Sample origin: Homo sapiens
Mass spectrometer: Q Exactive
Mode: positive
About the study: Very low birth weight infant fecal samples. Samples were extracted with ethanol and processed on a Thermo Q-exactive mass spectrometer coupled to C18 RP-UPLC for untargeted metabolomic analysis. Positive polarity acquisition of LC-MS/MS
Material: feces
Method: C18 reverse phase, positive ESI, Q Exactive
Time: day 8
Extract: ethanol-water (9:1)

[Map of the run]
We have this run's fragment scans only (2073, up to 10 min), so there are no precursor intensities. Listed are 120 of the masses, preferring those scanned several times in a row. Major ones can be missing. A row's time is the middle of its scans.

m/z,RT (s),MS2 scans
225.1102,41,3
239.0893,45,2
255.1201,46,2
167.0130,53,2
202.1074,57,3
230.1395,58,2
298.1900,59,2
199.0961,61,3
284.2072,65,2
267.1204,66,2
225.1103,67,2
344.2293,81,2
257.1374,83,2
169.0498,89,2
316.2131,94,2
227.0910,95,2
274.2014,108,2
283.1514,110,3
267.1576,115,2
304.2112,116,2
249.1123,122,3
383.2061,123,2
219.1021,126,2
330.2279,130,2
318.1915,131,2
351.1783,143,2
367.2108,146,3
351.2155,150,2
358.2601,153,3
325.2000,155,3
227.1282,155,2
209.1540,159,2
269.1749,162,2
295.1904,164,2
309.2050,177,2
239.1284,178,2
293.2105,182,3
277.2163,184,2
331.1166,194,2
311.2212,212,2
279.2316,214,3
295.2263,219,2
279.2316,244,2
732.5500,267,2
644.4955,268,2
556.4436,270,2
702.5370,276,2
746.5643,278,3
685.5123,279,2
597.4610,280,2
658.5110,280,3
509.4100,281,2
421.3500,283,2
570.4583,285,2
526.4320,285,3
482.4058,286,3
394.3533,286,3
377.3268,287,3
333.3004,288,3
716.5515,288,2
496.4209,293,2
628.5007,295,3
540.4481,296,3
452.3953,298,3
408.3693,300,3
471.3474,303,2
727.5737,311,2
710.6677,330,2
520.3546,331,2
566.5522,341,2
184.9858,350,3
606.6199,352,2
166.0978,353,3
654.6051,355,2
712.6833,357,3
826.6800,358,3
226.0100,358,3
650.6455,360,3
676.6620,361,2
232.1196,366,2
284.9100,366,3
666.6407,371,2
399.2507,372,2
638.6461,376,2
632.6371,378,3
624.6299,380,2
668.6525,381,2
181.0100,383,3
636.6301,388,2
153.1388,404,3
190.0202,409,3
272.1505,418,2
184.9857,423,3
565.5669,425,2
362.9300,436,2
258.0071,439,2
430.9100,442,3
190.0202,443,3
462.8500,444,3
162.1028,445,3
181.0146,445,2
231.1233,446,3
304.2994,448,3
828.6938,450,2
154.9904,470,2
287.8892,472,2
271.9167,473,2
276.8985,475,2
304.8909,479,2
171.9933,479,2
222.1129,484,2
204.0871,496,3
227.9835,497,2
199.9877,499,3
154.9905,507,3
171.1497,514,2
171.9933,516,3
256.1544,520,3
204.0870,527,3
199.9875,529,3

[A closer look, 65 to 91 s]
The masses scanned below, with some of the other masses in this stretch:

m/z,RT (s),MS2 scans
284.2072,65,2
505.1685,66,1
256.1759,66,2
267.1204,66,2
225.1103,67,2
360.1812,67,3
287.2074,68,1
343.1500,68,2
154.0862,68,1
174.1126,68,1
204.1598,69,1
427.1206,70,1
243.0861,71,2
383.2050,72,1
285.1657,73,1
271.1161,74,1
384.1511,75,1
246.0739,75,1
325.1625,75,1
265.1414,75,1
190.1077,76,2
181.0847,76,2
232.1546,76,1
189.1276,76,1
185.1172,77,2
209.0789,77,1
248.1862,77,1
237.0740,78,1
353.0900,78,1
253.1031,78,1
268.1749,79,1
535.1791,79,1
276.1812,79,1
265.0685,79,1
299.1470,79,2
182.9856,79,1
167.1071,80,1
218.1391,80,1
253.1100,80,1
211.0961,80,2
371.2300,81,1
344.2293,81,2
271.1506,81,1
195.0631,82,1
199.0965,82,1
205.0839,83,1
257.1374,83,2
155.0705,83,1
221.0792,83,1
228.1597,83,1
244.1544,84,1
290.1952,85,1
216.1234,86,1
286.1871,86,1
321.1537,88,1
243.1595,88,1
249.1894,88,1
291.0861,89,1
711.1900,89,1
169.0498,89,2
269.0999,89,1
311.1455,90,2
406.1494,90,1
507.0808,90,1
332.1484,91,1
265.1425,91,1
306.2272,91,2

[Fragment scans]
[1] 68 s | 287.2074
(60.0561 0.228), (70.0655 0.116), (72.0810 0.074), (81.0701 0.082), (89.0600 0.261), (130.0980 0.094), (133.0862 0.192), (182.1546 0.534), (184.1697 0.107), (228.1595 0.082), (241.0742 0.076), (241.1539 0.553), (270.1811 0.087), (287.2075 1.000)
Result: Ion C13H27N4O3+, likely [M+H]+ of C13H26N4O3; structure open. This scan alone may not settle the call.
Assigned peaks:
m/z 70.0655 C4H8N+
m/z 72.0810 C4H10N+
m/z 81.0701 C6H9+
m/z 130.0980 C5H12N3O+
m/z 182.1546 C11H20NO+
m/z 184.1697 C11H22NO+
m/z 228.1595 C12H22NO3+ loss of CH5N3
m/z 241.1539 C12H21N2O3+ loss of CH6N2
m/z 270.1811 C13H24N3O3+ loss of NH3
m/z 287.2075 C13H27N4O3+ precursor

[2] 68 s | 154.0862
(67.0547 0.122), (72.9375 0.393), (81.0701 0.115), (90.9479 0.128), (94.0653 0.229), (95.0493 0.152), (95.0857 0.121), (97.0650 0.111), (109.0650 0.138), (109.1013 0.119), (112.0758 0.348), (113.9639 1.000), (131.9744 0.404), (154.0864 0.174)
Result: Tentative composition C8H12NO2+. Some main peaks are unassigned, so the spectrum may be mixed.

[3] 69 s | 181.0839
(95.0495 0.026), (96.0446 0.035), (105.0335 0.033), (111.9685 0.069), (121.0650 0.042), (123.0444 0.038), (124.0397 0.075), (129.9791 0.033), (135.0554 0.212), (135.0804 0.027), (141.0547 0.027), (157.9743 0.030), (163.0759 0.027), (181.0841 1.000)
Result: Tentative composition C8H14NaO3+. This scan alone may not settle the call.

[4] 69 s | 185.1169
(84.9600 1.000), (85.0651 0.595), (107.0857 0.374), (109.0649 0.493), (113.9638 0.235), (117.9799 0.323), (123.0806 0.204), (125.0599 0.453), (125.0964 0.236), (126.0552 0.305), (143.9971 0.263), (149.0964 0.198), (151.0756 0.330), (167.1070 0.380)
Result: Ion C10H17O3+, likely [M+H]+ of C10H16O3; structure open.
Assigned peaks:
m/z 85.0651 C5H9O+
m/z 107.0857 C8H11+ loss of C2H6O3
m/z 109.0649 C7H9O+ loss of C3H8O2
m/z 123.0806 C8H11O+ loss of C2H6O2
m/z 125.0599 C7H9O2+ loss of C3H8O
m/z 125.0964 C8H13O+ loss of C2H4O2
m/z 149.0964 C10H13O+ loss of 2 H2O
m/z 151.0756 C9H11O2+
m/z 167.1070 C10H15O2+ loss of H2O

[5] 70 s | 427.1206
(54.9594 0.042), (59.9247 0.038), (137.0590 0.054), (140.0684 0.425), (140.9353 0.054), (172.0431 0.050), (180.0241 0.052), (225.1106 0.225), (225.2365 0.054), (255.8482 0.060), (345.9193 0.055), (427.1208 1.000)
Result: Composition C17H24NaO11+; not identified further. This ion alone may not settle the call.

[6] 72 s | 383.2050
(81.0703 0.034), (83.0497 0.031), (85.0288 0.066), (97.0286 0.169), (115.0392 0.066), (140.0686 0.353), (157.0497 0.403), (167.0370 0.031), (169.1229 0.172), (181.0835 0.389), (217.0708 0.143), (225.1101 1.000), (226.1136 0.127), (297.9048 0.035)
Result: Tentative composition C18H32NaO7+. This spectrum alone may not be enough to confirm it.
Assigned peaks:
m/z 85.0288 C4H5O2+
m/z 97.0286 C5H5O2+
m/z 115.0392 C5H7O3+
m/z 157.0497 C7H9O4+
m/z 169.1229 C10H17O2+
m/z 181.0835 C8H14NaO3+
m/z 217.0708 C9H13O6+
m/z 225.1101 C10H18NaO4+

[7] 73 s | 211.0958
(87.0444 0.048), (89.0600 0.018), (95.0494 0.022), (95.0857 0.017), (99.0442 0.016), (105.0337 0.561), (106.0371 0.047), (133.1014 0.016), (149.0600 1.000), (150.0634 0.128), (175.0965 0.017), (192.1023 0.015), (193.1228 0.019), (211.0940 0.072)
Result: Tentatively 2-(2-Hydroxyethoxy)ethyl benzoate, O=C(OCCOCCO)c1ccccc1 or a related isomer (C11H14O4, [M+H]+). Likely class: Benzene and substituted derivatives.
Assigned peaks:
m/z 87.0444 C4H7O2+
m/z 105.0337 C7H5O+
m/z 149.0600 C9H9O2+ loss of C2H6O2
Candidates for C11H14O4 [M+H]+, with the chance of each:
2-(2-Hydroxyethoxy)ethyl benzoate, O=C(OCCOCCO)c1ccccc1 (44%)
not listed (56%)

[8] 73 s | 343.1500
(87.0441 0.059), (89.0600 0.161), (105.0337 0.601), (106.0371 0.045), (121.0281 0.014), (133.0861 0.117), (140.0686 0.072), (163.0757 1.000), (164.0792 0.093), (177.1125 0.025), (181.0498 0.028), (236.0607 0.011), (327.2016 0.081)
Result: Fragments with one fitting formula: 89.0600 C4H9O2+, 87.0441 C4H7O2+. Formula candidates: C15H23N2O7+, score 0.48.

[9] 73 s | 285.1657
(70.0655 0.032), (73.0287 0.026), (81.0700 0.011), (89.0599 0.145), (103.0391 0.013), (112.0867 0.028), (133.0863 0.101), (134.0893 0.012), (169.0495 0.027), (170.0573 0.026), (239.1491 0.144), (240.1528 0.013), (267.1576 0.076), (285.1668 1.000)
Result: Fragments with one fitting formula: 112.0867 C5H10N3+, 103.0391 C4H7O3+, 89.0599 C4H9O2+, 81.0700 C6H9+, 73.0287 C3H5O2+, 70.0655 C4H8N+. Formula candidates: C10H25N2O7+, score 0.23.

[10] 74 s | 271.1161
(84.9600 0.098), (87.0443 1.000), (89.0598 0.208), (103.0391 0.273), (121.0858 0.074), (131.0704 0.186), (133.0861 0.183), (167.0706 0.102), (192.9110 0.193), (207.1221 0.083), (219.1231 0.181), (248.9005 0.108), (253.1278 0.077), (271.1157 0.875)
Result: Tentative composition C11H20NaO6+. This ion alone may not settle the call.
Assigned peaks:
m/z 87.0443 C4H7O2+
m/z 89.0598 C4H9O2+
m/z 103.0391 C4H7O3+
m/z 121.0858 C5H13O3+
m/z 131.0704 C6H11O3+
m/z 133.0861 C6H13O3+
m/z 167.0706 C9H11O3+
m/z 207.1221 C9H19O5+ loss of C2HNaO
m/z 219.1231 C10H19O5+ loss of CHNaO
m/z 271.1157 C11H20NaO6+ precursor

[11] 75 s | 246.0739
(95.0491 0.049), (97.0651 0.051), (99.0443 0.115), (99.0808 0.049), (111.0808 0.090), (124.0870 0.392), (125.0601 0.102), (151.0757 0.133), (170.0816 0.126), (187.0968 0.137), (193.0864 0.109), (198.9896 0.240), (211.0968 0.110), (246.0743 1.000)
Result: Tentative composition C11H13NNaO4+. This scan alone may not settle the call.
Assigned peaks:
m/z 95.0491 C6H7O+
m/z 97.0651 C6H9O+
m/z 99.0443 C5H7O2+
m/z 99.0808 C6H11O+
m/z 111.0808 C7H11O+
m/z 125.0601 C7H9O2+
m/z 151.0757 C9H11O2+ loss of C2H2NNaO2
m/z 170.0816 C8H12NO3+ loss of C3HNaO
m/z 193.0864 C11H13O3+ loss of NNaO
m/z 246.0743 C11H13NNaO4+ precursor

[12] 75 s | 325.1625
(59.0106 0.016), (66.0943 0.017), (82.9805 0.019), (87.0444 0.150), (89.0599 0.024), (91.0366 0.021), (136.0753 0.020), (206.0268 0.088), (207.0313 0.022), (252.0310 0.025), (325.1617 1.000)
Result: Tentative composition C15H26NaO6+. This scan alone may not settle the call.

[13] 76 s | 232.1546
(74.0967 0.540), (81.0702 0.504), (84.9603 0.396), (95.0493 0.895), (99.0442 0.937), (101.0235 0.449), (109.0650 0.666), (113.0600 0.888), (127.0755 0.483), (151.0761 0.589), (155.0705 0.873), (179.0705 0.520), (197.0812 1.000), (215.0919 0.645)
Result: Composition C11H22NO4+; not identified further.
Assigned peaks:
m/z 81.0702 C6H9+
m/z 95.0493 C6H7O+
m/z 99.0442 C5H7O2+
m/z 101.0235 C4H5O3+
m/z 109.0650 C7H9O+
m/z 113.0600 C6H9O2+
m/z 127.0755 C7H11O2+
m/z 151.0761 C9H11O2+
m/z 155.0705 C8H11O3+

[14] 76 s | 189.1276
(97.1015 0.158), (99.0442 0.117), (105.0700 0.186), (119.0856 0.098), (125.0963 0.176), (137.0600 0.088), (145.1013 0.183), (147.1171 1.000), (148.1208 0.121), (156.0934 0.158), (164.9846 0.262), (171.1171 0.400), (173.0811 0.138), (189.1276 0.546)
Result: Ion C13H17O+, likely [M+H]+ of C13H16O; structure open.
Assigned peaks:
m/z 97.1015 C7H13+ loss of C6H4O
m/z 105.0700 C8H9+ loss of C5H8O
m/z 119.0856 C9H11+ loss of C4H6O
m/z 125.0963 C8H13O+ loss of C5H4
m/z 145.1013 C11H13+ loss of C2H4O
m/z 147.1171 C11H15+ loss of C2H2O
m/z 156.0934 C12H12+•
m/z 171.1171 C13H15+ loss of H2O
m/z 189.1276 C13H17O+ precursor
Candidates for C13H16O [M+H]+, with the chance of each:
8,9-dimethylidenetricyclo[3.3.3.01,5]undecan-2-one, C=C1CCC23CCC(=C)C12C(=O)CC3 (21%)
3,3,8a-trimethyl-2H-azulen-1-one, CC1(C)CC(=O)C2(C)C=CC=CC=C12 (5%)
4,7-dimethyl-2,3,4,9a-tetrahydrobenzo[7]annulen-1-one, CC1=CC=C2C(C)CCC(=O)C2C=C1 (5%)
not listed (69%)

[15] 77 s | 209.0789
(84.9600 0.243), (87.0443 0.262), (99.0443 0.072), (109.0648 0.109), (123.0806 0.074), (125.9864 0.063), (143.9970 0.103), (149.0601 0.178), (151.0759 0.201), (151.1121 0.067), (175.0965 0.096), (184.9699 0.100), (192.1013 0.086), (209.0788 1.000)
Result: Ion C9H14NaO4+, likely [M+Na]+ of C9H14O4; structure open. This ion alone may not settle the call.
Assigned peaks:
m/z 87.0443 C4H7O2+
m/z 99.0443 C5H7O2+
m/z 109.0648 C7H9O+
m/z 123.0806 C8H11O+ loss of CH3NaO3
m/z 149.0601 C9H9O2+
m/z 151.0759 C9H11O2+
m/z 209.0788 C9H14NaO4+ precursor

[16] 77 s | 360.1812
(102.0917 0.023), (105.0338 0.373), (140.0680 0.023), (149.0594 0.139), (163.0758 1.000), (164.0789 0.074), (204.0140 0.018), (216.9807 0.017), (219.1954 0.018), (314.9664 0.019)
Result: Tentatively Di(propylene glycol) dibenzoate, CC(COCC(C)OC(=O)c1ccccc1)OC(=O)c1ccccc1 (C20H22O5, [M+NH4]+). Likely class: Benzene and substituted derivatives.
Assigned peaks:
m/z 105.0338 C7H5O+
m/z 149.0594 C9H9O2+
m/z 163.0758 C10H11O2+
Candidates for C20H22O5 [M+NH4]+, with the chance of each:
Di(propylene glycol) dibenzoate, CC(COCC(C)OC(=O)c1ccccc1)OC(=O)c1ccccc1 (62%)
2-(2-benzoyloxypropoxy)propyl benzoate, CC(COC(=O)c1ccccc1)OCC(C)OC(=O)c1ccccc1 (14%)
2-(1-benzoyloxypropan-2-yloxy)propyl benzoate, CC(COC(=O)c1ccccc1)OC(C)COC(=O)c1ccccc1 (6%)
3-(3-benzoyloxypropoxy)propyl benzoate, O=C(OCCCOCCCOC(=O)c1ccccc1)c1ccccc1 (4%)
not listed (14%)

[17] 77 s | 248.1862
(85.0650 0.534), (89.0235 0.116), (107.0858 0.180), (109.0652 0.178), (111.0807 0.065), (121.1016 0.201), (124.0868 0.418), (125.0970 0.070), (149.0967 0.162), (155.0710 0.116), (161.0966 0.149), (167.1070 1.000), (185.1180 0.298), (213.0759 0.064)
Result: Ion C12H26NO4+, likely [M+NH4]+ of C12H22O4; structure open.
Assigned peaks:
m/z 85.0650 C5H9O+
m/z 89.0235 C3H5O3+
m/z 107.0858 C8H11+
m/z 109.0652 C7H9O+
m/z 111.0807 C7H11O+
m/z 121.1016 C9H13+
m/z 125.0970 C8H13O+
m/z 149.0967 C10H13O+
m/z 167.1070 C10H15O2+
m/z 185.1180 C10H17O3+

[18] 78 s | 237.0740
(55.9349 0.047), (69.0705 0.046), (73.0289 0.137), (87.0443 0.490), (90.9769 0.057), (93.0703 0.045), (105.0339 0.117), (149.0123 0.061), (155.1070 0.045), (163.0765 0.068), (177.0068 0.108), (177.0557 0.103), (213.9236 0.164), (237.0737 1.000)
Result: Ion C10H14NaO5+, likely [M+Na]+ of C10H14O5; structure open. This scan alone may not settle the call.
Assigned peaks:
m/z 69.0705 C5H9+
m/z 73.0289 C3H5O2+
m/z 87.0443 C4H7O2+
m/z 93.0703 C7H9+
m/z 105.0339 C7H5O+
m/z 163.0765 C10H11O2+
m/z 177.0557 C10H9O3+
m/z 237.0737 C10H14NaO5+ precursor

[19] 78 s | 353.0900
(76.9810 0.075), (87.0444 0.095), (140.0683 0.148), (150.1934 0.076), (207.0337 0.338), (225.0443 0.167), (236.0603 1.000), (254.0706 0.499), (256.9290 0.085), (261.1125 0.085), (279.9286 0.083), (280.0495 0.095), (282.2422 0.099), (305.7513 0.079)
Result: Mass differences fit C6H10O4 to 207.0337. Fragments with one fitting formula: 87.0444 C4H7O2+.

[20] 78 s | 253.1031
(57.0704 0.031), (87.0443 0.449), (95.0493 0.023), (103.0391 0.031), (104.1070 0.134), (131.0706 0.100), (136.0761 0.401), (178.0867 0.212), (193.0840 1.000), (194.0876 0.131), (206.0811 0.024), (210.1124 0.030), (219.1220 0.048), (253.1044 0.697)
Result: Tentative composition C11H18NaO5+.
Assigned peaks:
m/z 87.0443 C4H7O2+
m/z 131.0706 C6H11O3+
m/z 193.0840 C9H14NaO3+ loss of C2H4O2
m/z 253.1044 C11H18NaO5+ precursor

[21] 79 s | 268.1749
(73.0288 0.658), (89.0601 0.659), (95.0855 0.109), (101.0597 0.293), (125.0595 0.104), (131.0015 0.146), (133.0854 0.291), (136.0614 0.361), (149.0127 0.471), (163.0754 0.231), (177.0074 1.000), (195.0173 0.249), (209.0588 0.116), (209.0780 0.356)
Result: Composition C11H26NO6+; not identified further.

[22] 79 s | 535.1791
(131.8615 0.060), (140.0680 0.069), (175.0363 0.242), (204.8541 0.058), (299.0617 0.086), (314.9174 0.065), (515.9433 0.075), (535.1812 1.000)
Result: Ion C24H32NaO12+, likely [M+Na]+ of C24H32O12; structure open. This scan alone may not settle the call.
Assigned peaks:
m/z 175.0363 C8H8NaO3+
m/z 299.0617 C9H15O11+
m/z 535.1812 C24H32NaO12+ precursor

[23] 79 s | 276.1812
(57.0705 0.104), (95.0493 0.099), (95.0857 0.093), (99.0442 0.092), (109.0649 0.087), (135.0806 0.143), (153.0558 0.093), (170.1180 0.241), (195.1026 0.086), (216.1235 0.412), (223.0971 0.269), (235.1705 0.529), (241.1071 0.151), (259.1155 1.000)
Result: Tentative composition C13H26NO5+. This ion alone may not settle the call. Some main peaks are unassigned, so the spectrum may be mixed.

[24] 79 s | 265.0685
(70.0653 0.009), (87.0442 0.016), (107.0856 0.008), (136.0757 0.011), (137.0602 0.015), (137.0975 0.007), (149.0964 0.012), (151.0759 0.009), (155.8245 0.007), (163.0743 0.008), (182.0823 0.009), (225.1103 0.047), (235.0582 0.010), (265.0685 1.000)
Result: Mass differences fit CH2O to 235.0582. Fragments with one fitting formula: 107.0856 C8H11+, 87.0442 C4H7O2+, 70.0653 C4H8N+.

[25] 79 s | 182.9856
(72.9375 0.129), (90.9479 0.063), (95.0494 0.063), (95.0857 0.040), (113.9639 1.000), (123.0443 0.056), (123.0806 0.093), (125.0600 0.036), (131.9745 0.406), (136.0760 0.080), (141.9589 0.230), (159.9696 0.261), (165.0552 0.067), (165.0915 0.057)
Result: Likely inorganic or metal-containing ion.

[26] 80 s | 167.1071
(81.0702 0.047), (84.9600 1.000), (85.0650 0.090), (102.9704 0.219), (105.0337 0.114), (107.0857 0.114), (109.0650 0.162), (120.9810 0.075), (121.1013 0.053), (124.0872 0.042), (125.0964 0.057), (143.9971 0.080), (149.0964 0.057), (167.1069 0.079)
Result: Elutes with scan 4, and together they fit one molecule, C10H16O3, as [M+H]+ there and [M+H-H2O]+ here. So this ion is probably C10H15O2+.

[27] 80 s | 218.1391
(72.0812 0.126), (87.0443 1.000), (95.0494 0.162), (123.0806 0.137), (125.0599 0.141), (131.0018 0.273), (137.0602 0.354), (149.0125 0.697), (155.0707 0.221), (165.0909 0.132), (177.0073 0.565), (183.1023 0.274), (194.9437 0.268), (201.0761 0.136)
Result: Ion C10H20NO4+, likely [M+NH4]+ of C10H16O4; structure open.
Assigned peaks:
m/z 87.0443 C4H7O2+
m/z 95.0494 C6H7O+
m/z 123.0806 C8H11O+
m/z 125.0599 C7H9O2+
m/z 137.0602 C8H9O2+
m/z 155.0707 C8H11O3+
m/z 165.0909 C10H13O2+ loss of 2 H2O + NH3
m/z 183.1023 C10H15O3+ loss of H2O + NH3

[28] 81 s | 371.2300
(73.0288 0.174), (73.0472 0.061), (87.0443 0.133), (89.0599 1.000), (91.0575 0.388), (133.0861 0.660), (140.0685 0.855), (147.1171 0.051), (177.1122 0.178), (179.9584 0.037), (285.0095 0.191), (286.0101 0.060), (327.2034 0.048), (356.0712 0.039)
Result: [M+H]+ of C16H34O9; probably Octaethylene glycol, OCCOCCOCCOCCOCCOCCOCCOCCO or a near isomer. Likely class: Organooxygen compounds.
Assigned peaks:
m/z 73.0288 C3H5O2+
m/z 87.0443 C4H7O2+
m/z 89.0599 C4H9O2+
m/z 133.0861 C6H13O3+
m/z 147.1171 C11H15+
m/z 177.1122 C8H17O4+
m/z 327.2034 C14H31O8+ loss of C2H4O
Candidates for C16H34O9 [M+H]+, with the chance of each:
Octaethylene glycol, OCCOCCOCCOCCOCCOCCOCCOCCO (50%)
not listed (50%)

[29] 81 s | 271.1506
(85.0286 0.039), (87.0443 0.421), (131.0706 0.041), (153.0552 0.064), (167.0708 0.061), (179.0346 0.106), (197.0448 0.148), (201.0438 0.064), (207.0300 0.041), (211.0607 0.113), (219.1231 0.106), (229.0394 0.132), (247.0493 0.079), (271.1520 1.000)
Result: Tentative composition C12H24NaO5+.

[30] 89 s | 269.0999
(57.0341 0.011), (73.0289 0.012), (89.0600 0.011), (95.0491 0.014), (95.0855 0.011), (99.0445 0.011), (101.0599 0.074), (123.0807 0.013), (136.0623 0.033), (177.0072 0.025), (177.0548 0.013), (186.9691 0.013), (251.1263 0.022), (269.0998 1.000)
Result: Composition C11H18NaO6+; not identified further. This ion alone may not settle the call.
Assigned peaks:
m/z 57.0341 C3H5O+
m/z 73.0289 C3H5O2+
m/z 89.0600 C4H9O2+
m/z 95.0491 C6H7O+
m/z 95.0855 C7H11+
m/z 99.0445 C5H7O2+
m/z 101.0599 C5H9O2+
m/z 123.0807 C8H11O+
m/z 177.0548 C10H9O3+
m/z 269.0998 C11H18NaO6+ precursor

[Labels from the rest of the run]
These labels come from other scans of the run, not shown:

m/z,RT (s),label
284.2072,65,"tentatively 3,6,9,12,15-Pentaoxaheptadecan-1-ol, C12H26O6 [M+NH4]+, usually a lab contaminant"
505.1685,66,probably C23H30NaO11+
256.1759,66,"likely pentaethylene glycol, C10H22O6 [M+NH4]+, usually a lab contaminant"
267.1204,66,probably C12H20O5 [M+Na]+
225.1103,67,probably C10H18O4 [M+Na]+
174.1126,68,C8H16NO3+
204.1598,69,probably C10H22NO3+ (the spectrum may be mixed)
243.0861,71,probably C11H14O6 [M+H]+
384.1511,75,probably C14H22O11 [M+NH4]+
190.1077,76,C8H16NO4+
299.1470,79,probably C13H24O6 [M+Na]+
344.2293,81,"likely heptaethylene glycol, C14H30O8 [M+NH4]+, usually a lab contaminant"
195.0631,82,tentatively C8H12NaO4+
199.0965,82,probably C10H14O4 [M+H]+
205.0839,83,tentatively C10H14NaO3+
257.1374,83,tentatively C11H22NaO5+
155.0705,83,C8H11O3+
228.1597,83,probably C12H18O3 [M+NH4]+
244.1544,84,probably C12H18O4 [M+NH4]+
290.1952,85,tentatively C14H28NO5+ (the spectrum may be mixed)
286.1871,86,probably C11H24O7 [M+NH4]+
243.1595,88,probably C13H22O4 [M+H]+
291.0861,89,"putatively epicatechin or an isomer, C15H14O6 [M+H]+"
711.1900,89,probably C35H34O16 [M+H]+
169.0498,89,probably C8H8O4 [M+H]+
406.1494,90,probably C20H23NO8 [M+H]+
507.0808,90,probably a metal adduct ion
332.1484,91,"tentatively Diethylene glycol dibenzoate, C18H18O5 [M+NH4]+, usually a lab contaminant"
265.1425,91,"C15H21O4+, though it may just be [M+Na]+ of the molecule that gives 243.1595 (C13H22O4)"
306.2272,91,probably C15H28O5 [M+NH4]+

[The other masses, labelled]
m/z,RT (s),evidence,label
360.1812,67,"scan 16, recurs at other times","tentatively Di(propylene glycol) dibenzoate, C20H22O5 [M+NH4]+, usually a lab contaminant (perhaps background, or a peak's tail)"
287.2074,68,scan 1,probably C13H26N4O3 [M+H]+
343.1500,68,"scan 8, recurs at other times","no label (perhaps background, or a peak's tail)"
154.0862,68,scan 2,tentatively C8H12NO2+ (the spectrum may be mixed)
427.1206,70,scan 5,probably C17H24NaO11+
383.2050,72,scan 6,tentatively C18H32NaO7+
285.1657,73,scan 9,no label
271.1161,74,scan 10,tentatively C11H20NaO6+
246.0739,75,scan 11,tentatively C11H13NNaO4+
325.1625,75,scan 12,tentatively C15H26NaO6+
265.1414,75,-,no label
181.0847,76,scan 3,tentatively C8H14NaO3+
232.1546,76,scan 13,C11H22NO4+
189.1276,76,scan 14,probably C13H16O [M+H]+
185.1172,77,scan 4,probably C10H16O3 [M+H]+
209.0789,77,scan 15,probably C9H14O4 [M+Na]+
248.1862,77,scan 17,probably C12H22O4 [M+NH4]+
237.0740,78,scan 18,probably C10H14O5 [M+Na]+
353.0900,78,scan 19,no label
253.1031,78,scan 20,tentatively C11H18NaO5+
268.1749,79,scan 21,probably C11H26NO6+
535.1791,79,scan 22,probably C24H32O12 [M+Na]+
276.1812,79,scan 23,tentatively C13H26NO5+ (the spectrum may be mixed)
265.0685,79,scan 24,no label
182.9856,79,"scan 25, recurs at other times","probably an inorganic or metal-containing ion (perhaps background, or a peak's tail)"
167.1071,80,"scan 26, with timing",probably [M+H-H2O]+ of the molecule that gives 185.1172 (C10H16O3)
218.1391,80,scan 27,probably C10H16O4 [M+NH4]+
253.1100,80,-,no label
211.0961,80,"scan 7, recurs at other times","tentatively 2-(2-Hydroxyethoxy)ethyl benzoate or an isomer, C11H14O4 [M+H]+, usually a lab contaminant (perhaps background, or a peak's tail)"
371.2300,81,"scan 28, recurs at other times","likely Octaethylene glycol or an isomer, C16H34O9 [M+H]+, usually a lab contaminant (perhaps background, or a peak's tail)"
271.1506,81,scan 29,tentatively C12H24NaO5+
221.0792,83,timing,probably [M+Na]+ of the molecule that gives 199.0965 (C10H14O4)
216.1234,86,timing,probably [M+NH4]+ of the molecule that gives 199.0965 (C10H14O4)
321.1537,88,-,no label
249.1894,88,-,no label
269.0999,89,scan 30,probably C11H18NaO6+
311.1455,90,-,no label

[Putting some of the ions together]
- At 77 s, 2 masses probably come from one molecule, C10H16O3: 185.1172 [M+H]+ and 167.1071 [M+H-H2O]+.
- At 82 s, 3 masses probably come from one molecule, C10H14O4: 199.0965 [M+H]+, 221.0792 [M+Na]+ and 216.1234 [M+NH4]+.